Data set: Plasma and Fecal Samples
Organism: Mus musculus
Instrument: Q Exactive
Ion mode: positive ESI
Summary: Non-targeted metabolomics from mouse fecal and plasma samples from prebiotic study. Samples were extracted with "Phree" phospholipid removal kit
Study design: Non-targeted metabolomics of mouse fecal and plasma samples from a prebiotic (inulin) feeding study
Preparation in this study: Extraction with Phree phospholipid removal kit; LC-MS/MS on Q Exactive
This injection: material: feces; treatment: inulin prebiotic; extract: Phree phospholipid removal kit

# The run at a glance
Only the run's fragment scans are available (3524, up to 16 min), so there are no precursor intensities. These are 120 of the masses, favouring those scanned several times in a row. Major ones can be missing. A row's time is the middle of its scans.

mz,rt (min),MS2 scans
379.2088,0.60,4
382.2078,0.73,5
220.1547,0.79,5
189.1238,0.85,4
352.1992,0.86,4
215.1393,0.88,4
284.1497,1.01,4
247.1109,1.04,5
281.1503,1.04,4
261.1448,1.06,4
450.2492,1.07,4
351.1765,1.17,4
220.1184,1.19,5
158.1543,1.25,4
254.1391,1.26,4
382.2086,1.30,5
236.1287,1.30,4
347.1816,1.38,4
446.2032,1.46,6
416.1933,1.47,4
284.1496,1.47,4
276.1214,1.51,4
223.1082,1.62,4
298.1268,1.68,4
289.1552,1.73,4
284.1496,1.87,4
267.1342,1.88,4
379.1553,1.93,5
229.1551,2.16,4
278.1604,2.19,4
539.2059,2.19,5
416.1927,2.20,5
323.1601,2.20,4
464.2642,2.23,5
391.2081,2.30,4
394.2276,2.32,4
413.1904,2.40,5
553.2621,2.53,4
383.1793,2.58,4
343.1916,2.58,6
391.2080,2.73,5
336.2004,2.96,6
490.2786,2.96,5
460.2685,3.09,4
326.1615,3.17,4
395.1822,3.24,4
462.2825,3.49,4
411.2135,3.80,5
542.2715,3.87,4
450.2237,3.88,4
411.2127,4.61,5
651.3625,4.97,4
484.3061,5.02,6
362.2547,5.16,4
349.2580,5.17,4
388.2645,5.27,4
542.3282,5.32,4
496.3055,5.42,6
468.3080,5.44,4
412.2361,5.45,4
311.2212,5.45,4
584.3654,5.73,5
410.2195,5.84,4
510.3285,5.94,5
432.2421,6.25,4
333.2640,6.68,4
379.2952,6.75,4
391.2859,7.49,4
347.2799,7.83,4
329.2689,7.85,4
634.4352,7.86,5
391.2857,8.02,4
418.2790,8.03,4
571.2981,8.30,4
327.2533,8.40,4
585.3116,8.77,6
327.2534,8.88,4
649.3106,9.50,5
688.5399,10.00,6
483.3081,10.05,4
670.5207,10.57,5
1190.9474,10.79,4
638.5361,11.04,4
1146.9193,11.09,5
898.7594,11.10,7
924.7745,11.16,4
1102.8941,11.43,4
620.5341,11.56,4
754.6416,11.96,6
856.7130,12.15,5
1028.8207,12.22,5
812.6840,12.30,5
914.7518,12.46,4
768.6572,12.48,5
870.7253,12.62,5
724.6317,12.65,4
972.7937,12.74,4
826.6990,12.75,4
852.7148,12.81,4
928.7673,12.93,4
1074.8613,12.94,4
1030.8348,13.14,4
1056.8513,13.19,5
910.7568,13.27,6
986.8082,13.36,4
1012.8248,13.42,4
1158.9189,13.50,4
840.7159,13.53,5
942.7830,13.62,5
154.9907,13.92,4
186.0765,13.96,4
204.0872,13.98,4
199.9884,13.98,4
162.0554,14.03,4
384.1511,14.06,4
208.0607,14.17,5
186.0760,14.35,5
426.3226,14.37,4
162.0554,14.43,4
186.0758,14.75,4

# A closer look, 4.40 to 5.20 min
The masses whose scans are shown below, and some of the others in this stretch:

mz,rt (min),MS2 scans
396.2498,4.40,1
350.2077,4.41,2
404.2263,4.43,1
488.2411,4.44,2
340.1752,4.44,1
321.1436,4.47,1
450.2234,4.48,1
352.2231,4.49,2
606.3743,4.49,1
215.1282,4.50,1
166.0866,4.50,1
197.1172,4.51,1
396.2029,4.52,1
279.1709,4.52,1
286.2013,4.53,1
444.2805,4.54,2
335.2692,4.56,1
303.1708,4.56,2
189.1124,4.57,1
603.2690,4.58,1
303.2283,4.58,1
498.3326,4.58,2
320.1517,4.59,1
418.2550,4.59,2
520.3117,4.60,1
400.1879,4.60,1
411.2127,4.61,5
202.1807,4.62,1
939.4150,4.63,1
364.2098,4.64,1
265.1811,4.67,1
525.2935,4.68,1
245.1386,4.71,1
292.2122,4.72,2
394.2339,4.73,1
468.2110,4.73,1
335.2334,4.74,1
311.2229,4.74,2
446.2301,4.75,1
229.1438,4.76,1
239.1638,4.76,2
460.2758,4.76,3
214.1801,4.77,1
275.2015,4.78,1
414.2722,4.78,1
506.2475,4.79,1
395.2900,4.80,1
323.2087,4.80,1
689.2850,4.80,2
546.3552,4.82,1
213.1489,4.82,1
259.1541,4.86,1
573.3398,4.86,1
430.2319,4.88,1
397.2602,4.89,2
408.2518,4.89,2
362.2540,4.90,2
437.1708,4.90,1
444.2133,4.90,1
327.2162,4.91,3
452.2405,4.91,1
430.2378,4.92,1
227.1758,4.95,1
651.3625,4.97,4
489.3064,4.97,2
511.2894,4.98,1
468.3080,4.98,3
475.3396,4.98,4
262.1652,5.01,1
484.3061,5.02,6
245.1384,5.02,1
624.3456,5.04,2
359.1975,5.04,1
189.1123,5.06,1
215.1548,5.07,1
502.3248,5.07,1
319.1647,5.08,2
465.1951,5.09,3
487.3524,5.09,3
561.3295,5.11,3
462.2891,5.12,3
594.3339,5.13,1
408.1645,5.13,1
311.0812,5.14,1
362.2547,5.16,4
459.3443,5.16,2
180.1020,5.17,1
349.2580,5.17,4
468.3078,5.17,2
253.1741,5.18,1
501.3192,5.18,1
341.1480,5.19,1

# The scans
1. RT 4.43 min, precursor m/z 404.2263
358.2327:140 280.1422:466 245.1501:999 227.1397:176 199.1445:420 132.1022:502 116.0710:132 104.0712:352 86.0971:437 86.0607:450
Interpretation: Fragments with one fitting formula: 132.1022 C6H14NO2+, 116.0710 C5H10NO2+, 104.0712 C4H10NO2+, 86.0971 C5H12N+, 86.0607 C4H8NO+. Possible markers: 86.0971 (leucine or isoleucine immonium). Formula: undetermined. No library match.

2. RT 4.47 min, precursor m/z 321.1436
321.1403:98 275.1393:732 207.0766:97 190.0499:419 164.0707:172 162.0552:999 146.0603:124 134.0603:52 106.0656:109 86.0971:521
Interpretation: Ion C16H21N2O5+, likely [M+H]+ of C16H20N2O5; structure open.
Assigned peaks: m/z 86.0971 C5H12N+; m/z 106.0656 C7H8N+; m/z 134.0603 C8H8NO+; m/z 146.0603 C9H8NO+; m/z 162.0552 C9H8NO2+; m/z 164.0707 C9H10NO2+; m/z 190.0499 C10H8NO3+; m/z 207.0766 C10H11N2O3+; m/z 275.1393 C15H19N2O3+

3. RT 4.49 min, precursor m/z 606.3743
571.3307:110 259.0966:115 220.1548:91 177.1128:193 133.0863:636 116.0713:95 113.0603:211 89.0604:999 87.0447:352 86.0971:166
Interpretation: Ion C26H56NO14+, likely [M+NH4]+ of C26H52O14; structure open.
Chance of each structure for C26H52O14 [M+NH4]+: COC(=O)CCOCCOCCOCCOCCOCCOCCOCCOCCOCCOCCOCCO, p=27%; OCCOCCOCCOCCOCCOCCOC=COCCOCCOCCOCCOCCOCCO (in silico), p=4%; CC(=O)OCCOCCOCCOCCOCCOCCOCCOCCOCCOCCOCCOCCO (in silico), p=3%; not listed, p=66%
Assigned peaks: m/z 87.0447 C4H7O2+; m/z 89.0604 C4H9O2+; m/z 113.0603 C6H9O2+; m/z 133.0863 C6H13O3+; m/z 177.1128 C8H17O4+; m/z 220.1548 C10H22NO4+; m/z 259.0966 C15H15O4+

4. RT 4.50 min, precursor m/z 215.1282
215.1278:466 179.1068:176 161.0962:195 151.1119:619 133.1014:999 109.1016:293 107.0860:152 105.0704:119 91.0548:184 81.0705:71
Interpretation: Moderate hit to 2-Undecenedioic acid, C(=O)(O)CCCCCCCC=CC(=O)O; C11H18O4 as [M+H]+. The formula is firmer than the structure. In shorthand, FA 11:2;O2.
Assigned peaks: m/z 81.0705 C6H9+; m/z 91.0548 C7H7+; m/z 105.0704 C8H9+; m/z 107.0860 C8H11+; m/z 109.1016 C8H13+; m/z 133.1014 C10H13+; m/z 151.1119 C10H15O+; m/z 215.1278 C11H19O4+ precursor

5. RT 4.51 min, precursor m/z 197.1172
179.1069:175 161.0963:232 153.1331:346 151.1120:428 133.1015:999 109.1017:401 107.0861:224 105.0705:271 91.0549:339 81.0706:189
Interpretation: Comes out with scan 4, and the two masses fit one molecule, C11H18O4, as [M+H]+ there and [M+H-H2O]+ here. That would make the ion C11H17O3+.
Assigned peaks: m/z 81.0706 C6H9+; m/z 91.0549 C7H7+; m/z 105.0705 C8H9+; m/z 107.0861 C8H11+; m/z 109.1017 C8H13+; m/z 133.1015 C10H13+; m/z 151.1120 C10H15O+; m/z 161.0963 C11H13O+; m/z 179.1069 C11H15O2+

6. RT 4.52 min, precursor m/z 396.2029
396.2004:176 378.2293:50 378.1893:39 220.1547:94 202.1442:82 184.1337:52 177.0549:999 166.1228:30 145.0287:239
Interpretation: Composition C20H30NO7+; not identified further. Likely class: Cinnamic acids and derivatives.
Assigned peaks: m/z 145.0287 C9H5O2+; m/z 177.0549 C10H9O3+; m/z 184.1337 C10H18NO2+; m/z 202.1442 C10H20NO3+; m/z 220.1547 C10H22NO4+; m/z 396.2004 C20H30NO7+ precursor

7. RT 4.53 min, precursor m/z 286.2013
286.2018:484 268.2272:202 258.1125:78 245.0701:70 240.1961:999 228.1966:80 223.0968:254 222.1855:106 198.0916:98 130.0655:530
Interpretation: Composition C15H28NO4+; not identified further.
Assigned peaks: m/z 130.0655 C9H8N+; m/z 222.1855 C14H24NO+; m/z 228.1966 C13H26NO2+; m/z 240.1961 C14H26NO2+; m/z 286.2018 C15H28NO4+ precursor

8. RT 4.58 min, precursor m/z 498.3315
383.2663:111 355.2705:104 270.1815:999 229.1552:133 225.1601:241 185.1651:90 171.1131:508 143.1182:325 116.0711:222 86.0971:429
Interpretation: Ion C24H44N5O6+, likely [M+H]+ of C24H43N5O6; structure open.
Assigned peaks: m/z 86.0971 C5H12N+; m/z 116.0711 C5H10NO2+; m/z 143.1182 C7H15N2O+; m/z 171.1131 C8H15N2O2+; m/z 185.1651 C10H21N2O+; m/z 225.1601 C12H21N2O2+; m/z 229.1552 C11H21N2O3+; m/z 270.1815 C13H24N3O3+; m/z 355.2705 C18H35N4O3+; m/z 383.2663 C19H35N4O4+

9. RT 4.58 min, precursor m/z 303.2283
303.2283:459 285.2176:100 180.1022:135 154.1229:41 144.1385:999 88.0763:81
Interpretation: Ion C15H31N2O4+, likely [M+H]+ of C15H30N2O4; structure open.
Assigned peaks: m/z 88.0763 C4H10NO+; m/z 144.1385 C8H18NO+; m/z 154.1229 C9H16NO+; m/z 285.2176 C15H29N2O3+; m/z 303.2283 C15H31N2O4+ precursor

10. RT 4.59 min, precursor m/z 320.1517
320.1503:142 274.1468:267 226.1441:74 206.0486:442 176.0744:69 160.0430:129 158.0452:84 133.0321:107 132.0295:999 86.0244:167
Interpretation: Ion C14H26NO5S+, likely [M+H]+ of C14H25NO5S; structure open.
Chance of each structure for C14H25NO5S [M+H]+: CCCCCC(=O)CC(NC(CCSC)C(=O)O)C(=O)O (in silico), p=17%; not listed, p=83%
Assigned peaks: m/z 86.0244 C3H4NO2+; m/z 132.0295 C4H6NO4+; m/z 158.0452 C6H8NO4+; m/z 160.0430 C6H10NO2S+; m/z 176.0744 C7H14NO2S+; m/z 206.0486 C7H12NO4S+; m/z 226.1441 C12H20NO3+; m/z 274.1468 C13H24NO3S+; m/z 320.1503 C14H26NO5S+ precursor

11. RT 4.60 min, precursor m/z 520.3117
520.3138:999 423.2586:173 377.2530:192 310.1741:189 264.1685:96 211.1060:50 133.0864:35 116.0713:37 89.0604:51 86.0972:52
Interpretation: Ion C24H43N5NaO6+, likely [M+Na]+ of C24H43N5O6; structure open. This ion alone may not settle the call.
Assigned peaks: m/z 86.0972 C5H12N+; m/z 116.0713 C5H10NO2+; m/z 211.1060 C8H16N2NaO3+; m/z 377.2530 C18H34N4NaO3+; m/z 423.2586 C19H36N4NaO5+; m/z 520.3138 C24H43N5NaO6+ precursor

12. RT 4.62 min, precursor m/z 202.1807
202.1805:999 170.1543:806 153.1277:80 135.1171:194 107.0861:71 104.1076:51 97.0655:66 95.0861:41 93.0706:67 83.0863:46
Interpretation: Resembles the [M+H]+ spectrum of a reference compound (CCCC(C)CC(CN)CC(=O)O, m/z 188.1645); the precursor differs by +CH2. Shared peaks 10, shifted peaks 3. That gives C11H23NO2 ([M+H]+). The link is tentative.
Assigned peaks: m/z 83.0863 C6H11+; m/z 93.0706 C7H9+; m/z 95.0861 C7H11+; m/z 97.0655 C6H9O+; m/z 107.0861 C8H11+; m/z 135.1171 C10H15+; m/z 153.1277 C10H17O+; m/z 170.1543 C10H20NO+; m/z 202.1805 C11H24NO2+ precursor

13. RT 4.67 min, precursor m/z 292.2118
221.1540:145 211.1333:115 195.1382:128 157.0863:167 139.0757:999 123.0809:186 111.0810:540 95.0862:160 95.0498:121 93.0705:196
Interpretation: Ion C14H30NO5+, likely [M+NH4]+ of C14H26O5; structure open.
Chance of each structure for C14H26O5 [M+NH4]+: CCCCCC(O)C1CC(O)C(CCCC(=O)O)O1, p=15%; not listed, p=85%
Assigned peaks: m/z 93.0705 C7H9+; m/z 95.0498 C6H7O+; m/z 95.0862 C7H11+; m/z 111.0810 C7H11O+; m/z 123.0809 C8H11O+; m/z 139.0757 C8H11O2+; m/z 157.0863 C8H13O3+; m/z 195.1382 C12H19O2+; m/z 211.1333 C12H19O3+; m/z 221.1540 C14H21O2+

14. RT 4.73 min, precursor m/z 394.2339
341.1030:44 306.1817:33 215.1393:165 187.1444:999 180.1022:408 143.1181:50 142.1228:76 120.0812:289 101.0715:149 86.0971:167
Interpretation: Ion C20H32N3O5+, likely [M+H]+ of C20H31N3O5; structure open.
Chance of each structure for C20H31N3O5 [M+H]+: COC(=O)C(Cc1ccccc1)NC(=O)C(CC(C)C)NC(=O)C(N)C(C)O (in silico), p=12%; CCC(C)C(NC(=O)C(N)C(C)O)C(=O)NC(Cc1ccccc1)C(=O)OC (in silico), p=5%; not listed, p=83%
Assigned peaks: m/z 86.0971 C5H12N+; m/z 101.0715 C4H9N2O+; m/z 120.0812 C8H10N+; m/z 142.1228 C8H16NO+; m/z 143.1181 C7H15N2O+; m/z 180.1022 C10H14NO2+; m/z 187.1444 C9H19N2O2+; m/z 215.1393 C10H19N2O3+

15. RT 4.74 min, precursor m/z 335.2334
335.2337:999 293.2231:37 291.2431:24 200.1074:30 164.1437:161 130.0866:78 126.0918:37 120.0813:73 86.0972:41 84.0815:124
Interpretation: Ion C19H31N2O3+, likely [M+H]+ of C19H30N2O3; structure open.
Assigned peaks: m/z 84.0815 C5H10N+; m/z 86.0972 C5H12N+; m/z 120.0813 C8H10N+; m/z 126.0918 C7H12NO+; m/z 130.0866 C6H12NO2+; m/z 164.1437 C11H18N+; m/z 291.2431 C18H31N2O+; m/z 293.2231 C17H29N2O2+; m/z 335.2337 C19H31N2O3+ precursor

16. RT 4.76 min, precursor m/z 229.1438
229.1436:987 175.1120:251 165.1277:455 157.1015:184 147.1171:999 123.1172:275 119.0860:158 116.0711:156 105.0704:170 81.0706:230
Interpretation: Probably FA 12:2;O2, C12H20O4, as [M+H]+.
Assigned peaks: m/z 81.0706 C6H9+; m/z 105.0704 C8H9+; m/z 119.0860 C9H11+; m/z 123.1172 C9H15+; m/z 147.1171 C11H15+; m/z 157.1015 C12H13+; m/z 165.1277 C11H17O+; m/z 175.1120 C12H15O+; m/z 229.1436 C12H21O4+ precursor

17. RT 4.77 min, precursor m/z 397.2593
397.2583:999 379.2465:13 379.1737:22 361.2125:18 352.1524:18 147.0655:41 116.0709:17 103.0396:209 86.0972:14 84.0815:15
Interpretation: Fragments with one fitting formula: 116.0709 C5H10NO2+, 103.0396 C4H7O3+, 86.0972 C5H12N+, 84.0815 C5H10N+. Formula: undetermined. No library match.

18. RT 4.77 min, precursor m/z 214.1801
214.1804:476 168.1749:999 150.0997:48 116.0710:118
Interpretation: Ion C12H24NO2+, likely [M+H]+ of C12H23NO2; structure open.
Chance of each structure for C12H23NO2 [M+H]+: 1-(3-methylbutylamino)cyclohexane-1-carboxylic acid, CC(C)CCNC1(C(=O)O)CCCCC1, p=9%; 1-heptan-2-ylpyrrolidine-2-carboxylic acid, CCCCCC(C)N1CCCC1C(=O)O, p=5%; CCC=CCCCNC(C(=O)O)C(C)C, p=5%; not listed, p=81%
Assigned peaks: m/z 116.0710 C5H10NO2+; m/z 168.1749 C11H22N+; m/z 214.1804 C12H24NO2+ precursor

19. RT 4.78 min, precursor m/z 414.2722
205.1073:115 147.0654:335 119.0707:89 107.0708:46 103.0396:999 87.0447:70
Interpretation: Tentative composition C18H40NO9+.
Assigned peaks: m/z 87.0447 C4H7O2+; m/z 103.0396 C4H7O3+; m/z 107.0708 C4H11O3+; m/z 119.0707 C5H11O3+; m/z 147.0654 C6H11O4+; m/z 205.1073 C9H17O5+

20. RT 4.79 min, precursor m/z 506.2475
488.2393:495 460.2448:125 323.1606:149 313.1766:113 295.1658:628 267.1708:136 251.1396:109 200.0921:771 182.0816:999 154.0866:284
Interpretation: Ion C25H36N3O8+, likely [M+H]+ of C25H35N3O8; structure open.
Assigned peaks: m/z 154.0866 C8H12NO2+; m/z 182.0816 C9H12NO3+; m/z 200.0921 C9H14NO4+; m/z 251.1396 C13H19N2O3+; m/z 267.1708 C14H23N2O3+; m/z 295.1658 C15H23N2O4+; m/z 313.1766 C15H25N2O5+; m/z 323.1606 C16H23N2O5+; m/z 460.2448 C24H34N3O6+; m/z 488.2393 C25H34N3O7+

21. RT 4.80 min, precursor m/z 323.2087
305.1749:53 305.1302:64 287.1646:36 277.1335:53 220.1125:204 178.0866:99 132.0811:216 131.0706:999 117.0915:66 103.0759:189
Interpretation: Tentative composition C16H27N4O3+. The call may need more than this one scan.
Assigned peaks: m/z 103.0759 C5H11O2+; m/z 117.0915 C6H13O2+; m/z 131.0706 C6H11O3+; m/z 132.0811 C9H10N+; m/z 178.0866 C10H12NO2+

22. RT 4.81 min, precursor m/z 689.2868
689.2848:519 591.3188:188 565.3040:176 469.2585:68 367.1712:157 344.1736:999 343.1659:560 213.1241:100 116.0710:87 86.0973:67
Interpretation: Fragments with one fitting formula: 116.0710 C5H10NO2+, 86.0973 C5H12N+. Tentative formulas, best first: C33H45N4O10S+, score 0.09. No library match.

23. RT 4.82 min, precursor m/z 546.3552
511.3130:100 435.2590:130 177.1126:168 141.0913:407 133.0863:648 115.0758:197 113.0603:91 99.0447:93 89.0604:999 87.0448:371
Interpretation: Ion C30H48N3O6+, likely [M+H]+ of C30H47N3O6; structure open. A better scan would help confirm this.
Chance of each structure for C30H47N3O6 [M+H]+: His-CA, CC(CCC(=O)NC(Cc1cnc[nH]1)C(=O)O)C1CCC2C3C(O)CC4CC(O)CCC4(C)C3CC(O)C12C, p=11%; His-bMCA, CC(CCC(=O)NC(Cc1cnc[nH]1)C(=O)O)C1CCC2C3C(O)C(O)C4CC(O)CCC4(C)C3CCC12C (in silico), p=6%; not listed, p=83%
Assigned peaks: m/z 87.0448 C4H7O2+; m/z 99.0447 C5H7O2+; m/z 113.0603 C6H9O2+; m/z 115.0758 C6H11O2+; m/z 141.0913 C8H13O2+

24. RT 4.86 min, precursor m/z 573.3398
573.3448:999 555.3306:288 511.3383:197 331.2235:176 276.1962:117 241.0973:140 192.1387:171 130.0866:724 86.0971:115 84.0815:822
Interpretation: Neutral losses: H2O to 555.3306. Tentative formulas, best first: C28H49N2O10+, score 0.56. Top candidate: [M+H]+ of C28H48N2O10. Assuming C28H49N2O10+: assigned ions: 555.3306 C28H47N2O9+, 511.3383 C27H47N2O7+, 331.2235 C16H31N2O5+, 276.1962 C17H26NO2+, 241.0973 C14H13N2O2+, 192.1387 C12H18NO+, 130.0866 C6H12NO2+, 86.0971 C5H12N+, 84.0815 C5H10N+. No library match.

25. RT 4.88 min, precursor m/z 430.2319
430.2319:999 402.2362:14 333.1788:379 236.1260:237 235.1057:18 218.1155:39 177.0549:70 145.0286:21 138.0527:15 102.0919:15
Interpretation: Ion C21H33N3NaO5+, likely [M+Na]+ of C21H33N3O5; structure open.
Chance of each structure for C21H33N3O5 [M+Na]+: CC(C)CCC(=O)N1CCCC1C(=O)N1CCCC1C(=O)N1CCCC1C(=O)O (in silico), p=11%; not listed, p=89%
Assigned peaks: m/z 145.0286 C9H5O2+; m/z 177.0549 C10H9O3+; m/z 218.1155 C11H17NNaO2+; m/z 235.1057 C10H16N2NaO3+; m/z 333.1788 C16H26N2NaO4+; m/z 430.2319 C21H33N3NaO5+ precursor

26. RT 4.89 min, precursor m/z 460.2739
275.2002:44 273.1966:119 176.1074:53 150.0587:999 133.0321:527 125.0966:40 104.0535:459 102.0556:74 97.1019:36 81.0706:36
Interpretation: Tentative composition C23H42NO6S+. A better scan would help confirm this.
Assigned peaks: m/z 102.0556 C4H8NO2+; m/z 104.0535 C4H10NS+; m/z 133.0321 C5H9O2S+; m/z 150.0587 C5H12NO2S+; m/z 176.1074 C11H14NO+; m/z 275.2002 C18H27O2+

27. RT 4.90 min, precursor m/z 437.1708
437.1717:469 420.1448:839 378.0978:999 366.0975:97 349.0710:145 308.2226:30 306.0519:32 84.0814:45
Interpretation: Neutral losses: NH3 to 420.1448, C3H9N to 378.0978. Tentative formulas, best first: C16H29N4O8S+, score 0.60. Assuming C16H29N4O8S+: fragment formulas: 420.1448 C16H26N3O8S+, 378.0978 C13H20N3O8S+, 366.0975 C12H20N3O8S+, 349.0710 C12H17N2O8S+, 84.0814 C5H10N+. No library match.

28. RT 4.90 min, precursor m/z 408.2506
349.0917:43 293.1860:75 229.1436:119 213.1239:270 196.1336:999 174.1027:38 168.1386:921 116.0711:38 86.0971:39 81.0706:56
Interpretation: Ion C21H34N3O5+, likely [M+H]+ of C21H33N3O5; structure open.
Assigned peaks: m/z 81.0706 C6H9+; m/z 168.1386 C10H18NO+; m/z 196.1336 C11H18NO2+; m/z 213.1239 C10H17N2O3+; m/z 229.1436 C12H21O4+; m/z 293.1860 C16H25N2O3+

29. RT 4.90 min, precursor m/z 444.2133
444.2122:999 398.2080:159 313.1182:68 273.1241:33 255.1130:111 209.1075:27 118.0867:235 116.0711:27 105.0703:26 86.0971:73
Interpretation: Tentative composition C23H30N3O6+.
Chance of each structure for C23H29N3O6 [M+H]+: CC(C)CC(NC(Cc1cncn1C(Cc1ccccc1)C1=COCO1)C(=O)O)C(=O)O, p=50%; not listed, p=50%
Assigned peaks: m/z 86.0971 C5H12N+; m/z 105.0703 C8H9+; m/z 116.0711 C5H10NO2+; m/z 118.0867 C5H12NO2+; m/z 209.1075 C14H13N2+; m/z 255.1130 C15H15N2O2+; m/z 273.1241 C15H17N2O3+; m/z 313.1182 C17H17N2O4+; m/z 398.2080 C22H28N3O4+; m/z 444.2122 C23H30N3O6+ precursor

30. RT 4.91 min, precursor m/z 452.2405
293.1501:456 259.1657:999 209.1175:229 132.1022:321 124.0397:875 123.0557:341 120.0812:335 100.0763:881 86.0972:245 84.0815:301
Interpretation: Tentative composition C22H34N3O7+.
Assigned peaks: m/z 84.0815 C5H10N+; m/z 86.0972 C5H12N+; m/z 100.0763 C5H10NO+; m/z 120.0812 C8H10N+; m/z 123.0557 C6H7N2O+; m/z 124.0397 C6H6NO2+; m/z 132.1022 C6H14NO2+; m/z 209.1175 C12H17O3+; m/z 259.1657 C12H23N2O4+; m/z 293.1501 C15H21N2O4+

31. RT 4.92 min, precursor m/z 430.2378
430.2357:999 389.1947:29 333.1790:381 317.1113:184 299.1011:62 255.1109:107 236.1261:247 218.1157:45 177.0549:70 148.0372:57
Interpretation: Formula: undetermined. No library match.

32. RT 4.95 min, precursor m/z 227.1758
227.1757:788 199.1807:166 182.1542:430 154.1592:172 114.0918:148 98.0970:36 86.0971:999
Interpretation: Tentatively Cyclo(L-leucyl-leucyl), CC(C)CC1NC(=O)C(CC(C)C)NC1=O or a related isomer (C12H22N2O2, [M+H]+). Likely class: Carboxylic acids and derivatives.
Assigned peaks: m/z 86.0971 C5H12N+; m/z 114.0918 C6H12NO+; m/z 154.1592 C10H20N+; m/z 182.1542 C11H20NO+; m/z 199.1807 C11H23N2O+; m/z 227.1757 C12H23N2O2+ precursor

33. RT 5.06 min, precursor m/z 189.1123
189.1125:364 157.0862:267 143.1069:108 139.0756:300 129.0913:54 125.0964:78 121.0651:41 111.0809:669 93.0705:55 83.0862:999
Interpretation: Composition C9H17O4+; not identified further.
Assigned peaks: m/z 83.0862 C6H11+; m/z 93.0705 C7H9+; m/z 111.0809 C7H11O+; m/z 121.0651 C8H9O+; m/z 125.0964 C8H13O+; m/z 129.0913 C7H13O2+; m/z 139.0756 C8H11O2+; m/z 143.1069 C8H15O2+; m/z 157.0862 C8H13O3+; m/z 189.1125 C9H17O4+ precursor

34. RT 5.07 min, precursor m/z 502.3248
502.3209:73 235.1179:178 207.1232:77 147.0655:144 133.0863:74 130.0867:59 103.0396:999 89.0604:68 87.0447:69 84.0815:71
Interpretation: Ion C22H48NO11+, likely [M+NH4]+ of C22H44O11; structure open.
Chance of each structure for C22H44O11 [M+NH4]+: CC(C)(C)OC(=O)COCCOCCOCCOCCOCCOCCOCCOCCO, p=34%; COCCOCCOCCOCCOCCOCCOCCOCCOCC(=O)OC(C)C (in silico), p=6%; not listed, p=60%
Assigned peaks: m/z 87.0447 C4H7O2+; m/z 89.0604 C4H9O2+; m/z 103.0396 C4H7O3+; m/z 133.0863 C6H13O3+; m/z 147.0655 C6H11O4+; m/z 207.1232 C9H19O5+; m/z 235.1179 C10H19O6+; m/z 502.3209 C22H48NO11+ precursor

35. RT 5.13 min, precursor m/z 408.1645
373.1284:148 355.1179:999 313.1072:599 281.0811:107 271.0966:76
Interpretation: Ion C20H26NO8+, likely [M+NH4]+ of C20H22O8; structure open.
Chance of each structure for C20H22O8 [M+NH4]+: COc1cc(CCC(=O)O)cc(-c2cc(CCC(=O)O)cc(OC)c2O)c1O, p=19%; not listed, p=81%
Assigned peaks: m/z 271.0966 C16H15O4+; m/z 281.0811 C17H13O4+; m/z 313.1072 C18H17O5+; m/z 355.1179 C20H19O6+; m/z 373.1284 C20H21O7+

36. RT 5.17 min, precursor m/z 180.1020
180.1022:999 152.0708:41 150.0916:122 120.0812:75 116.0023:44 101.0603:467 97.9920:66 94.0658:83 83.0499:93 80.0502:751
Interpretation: Composition C10H14NO2+; not identified further.
Assigned peaks: m/z 80.0502 C5H6N+; m/z 83.0499 C5H7O+; m/z 94.0658 C6H8N+; m/z 101.0603 C5H9O2+; m/z 120.0812 C8H10N+; m/z 150.0916 C9H12NO+; m/z 152.0708 C8H10NO2+; m/z 180.1022 C10H14NO2+ precursor

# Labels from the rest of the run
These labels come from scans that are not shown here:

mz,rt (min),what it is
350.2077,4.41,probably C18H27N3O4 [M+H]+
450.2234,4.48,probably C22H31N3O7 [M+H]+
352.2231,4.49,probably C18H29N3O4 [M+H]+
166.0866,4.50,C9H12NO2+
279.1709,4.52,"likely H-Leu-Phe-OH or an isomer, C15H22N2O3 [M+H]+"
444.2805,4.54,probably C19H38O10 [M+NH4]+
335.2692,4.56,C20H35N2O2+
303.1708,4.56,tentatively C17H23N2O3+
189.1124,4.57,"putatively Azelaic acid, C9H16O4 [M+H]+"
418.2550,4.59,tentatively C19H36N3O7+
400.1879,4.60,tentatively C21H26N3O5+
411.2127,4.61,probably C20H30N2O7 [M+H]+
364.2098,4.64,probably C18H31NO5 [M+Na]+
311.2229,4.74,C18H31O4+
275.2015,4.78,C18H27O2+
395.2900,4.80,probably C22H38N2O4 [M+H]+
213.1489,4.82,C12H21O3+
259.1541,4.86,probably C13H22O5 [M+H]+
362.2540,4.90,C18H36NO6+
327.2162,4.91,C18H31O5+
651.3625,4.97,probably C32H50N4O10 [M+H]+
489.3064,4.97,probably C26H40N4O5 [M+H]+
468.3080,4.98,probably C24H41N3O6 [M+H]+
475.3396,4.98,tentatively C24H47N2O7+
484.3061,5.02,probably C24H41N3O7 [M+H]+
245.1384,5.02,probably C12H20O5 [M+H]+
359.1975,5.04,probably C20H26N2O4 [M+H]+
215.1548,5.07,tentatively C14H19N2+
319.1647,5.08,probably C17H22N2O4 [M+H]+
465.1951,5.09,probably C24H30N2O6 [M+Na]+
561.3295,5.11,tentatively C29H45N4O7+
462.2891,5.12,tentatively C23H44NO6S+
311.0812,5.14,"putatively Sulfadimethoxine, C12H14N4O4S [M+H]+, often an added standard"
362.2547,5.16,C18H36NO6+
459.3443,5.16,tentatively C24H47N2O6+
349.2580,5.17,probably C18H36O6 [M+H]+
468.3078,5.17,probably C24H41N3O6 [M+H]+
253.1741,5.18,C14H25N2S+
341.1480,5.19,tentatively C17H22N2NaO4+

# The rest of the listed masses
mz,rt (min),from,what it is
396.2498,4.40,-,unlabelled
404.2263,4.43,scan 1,unlabelled
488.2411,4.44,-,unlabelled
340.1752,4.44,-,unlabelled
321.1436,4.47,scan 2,probably C16H20N2O5 [M+H]+
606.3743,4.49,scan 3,probably C26H52O14 [M+NH4]+
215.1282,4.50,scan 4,"tentatively 2-Undecenedioic acid or an isomer, C11H18O4 [M+H]+"
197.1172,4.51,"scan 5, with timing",probably [M+H-H2O]+ of the molecule that gives 215.1282 (tentatively 2-Undecenedioic acid or an isomer)
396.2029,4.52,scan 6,C20H30NO7+
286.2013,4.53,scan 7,C15H28NO4+
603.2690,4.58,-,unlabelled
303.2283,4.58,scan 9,probably C15H30N2O4 [M+H]+
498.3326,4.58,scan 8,probably C24H43N5O6 [M+H]+
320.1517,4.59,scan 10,probably C14H25NO5S [M+H]+
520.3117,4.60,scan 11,probably C24H43N5O6 [M+Na]+
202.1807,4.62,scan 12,probably C11H23NO2 [M+H]+
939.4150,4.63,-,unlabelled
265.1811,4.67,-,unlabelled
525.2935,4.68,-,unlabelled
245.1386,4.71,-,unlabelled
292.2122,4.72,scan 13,probably C14H26O5 [M+NH4]+
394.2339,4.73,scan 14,probably C20H31N3O5 [M+H]+
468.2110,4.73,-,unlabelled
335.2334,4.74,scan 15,probably C19H30N2O3 [M+H]+
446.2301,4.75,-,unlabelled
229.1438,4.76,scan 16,"likely FA 12:2;O2, C12H20O4 [M+H]+"
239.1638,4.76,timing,probably [M+H-2H2O]+ of the molecule that gives 292.2122 (C14H26O5)
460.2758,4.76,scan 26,tentatively C23H42NO6S+
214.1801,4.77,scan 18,probably C12H23NO2 [M+H]+
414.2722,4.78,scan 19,tentatively C18H40NO9+
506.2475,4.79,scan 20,probably C25H35N3O8 [M+H]+
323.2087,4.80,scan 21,tentatively C16H27N4O3+
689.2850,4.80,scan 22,unlabelled
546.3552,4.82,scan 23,probably C30H47N3O6 [M+H]+
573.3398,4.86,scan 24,unlabelled
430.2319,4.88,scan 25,probably C21H33N3O5 [M+Na]+
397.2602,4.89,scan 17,unlabelled
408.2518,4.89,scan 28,probably C21H33N3O5 [M+H]+
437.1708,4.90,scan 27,unlabelled
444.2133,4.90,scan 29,tentatively C23H30N3O6+
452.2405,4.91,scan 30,tentatively C22H34N3O7+
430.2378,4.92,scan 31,unlabelled
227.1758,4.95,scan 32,"tentatively Cyclo(L-leucyl-leucyl) or an isomer, C12H22N2O2 [M+H]+"
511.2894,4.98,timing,probably [M+Na]+ of the molecule that gives 489.3064 (C26H40N4O5)
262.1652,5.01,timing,probably [M+NH4]+ of the molecule that gives 245.1384 (C12H20O5)
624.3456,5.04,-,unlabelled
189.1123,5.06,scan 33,C9H17O4+
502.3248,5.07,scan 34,probably C22H44O11 [M+NH4]+
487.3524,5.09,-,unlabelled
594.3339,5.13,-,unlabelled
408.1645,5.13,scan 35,probably C20H22O8 [M+NH4]+
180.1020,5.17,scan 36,C10H14NO2+
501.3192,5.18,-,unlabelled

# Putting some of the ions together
- At 4.50 min, 2 masses probably come from one molecule, tentatively 2-Undecenedioic acid or an isomer (C11H18O4): 215.1282 [M+H]+ and 197.1172 [M+H-H2O]+.
- At 4.72 min, 2 masses probably come from one molecule, C14H26O5: 292.2122 [M+NH4]+ and 239.1638 [M+H-2H2O]+.
- At 4.97 min, 2 masses probably come from one molecule, C26H40N4O5: 489.3064 [M+H]+ and 511.2894 [M+Na]+.
- At 5.02 min, 2 masses probably come from one molecule, C12H20O5: 245.1384 [M+H]+ and 262.1652 [M+NH4]+.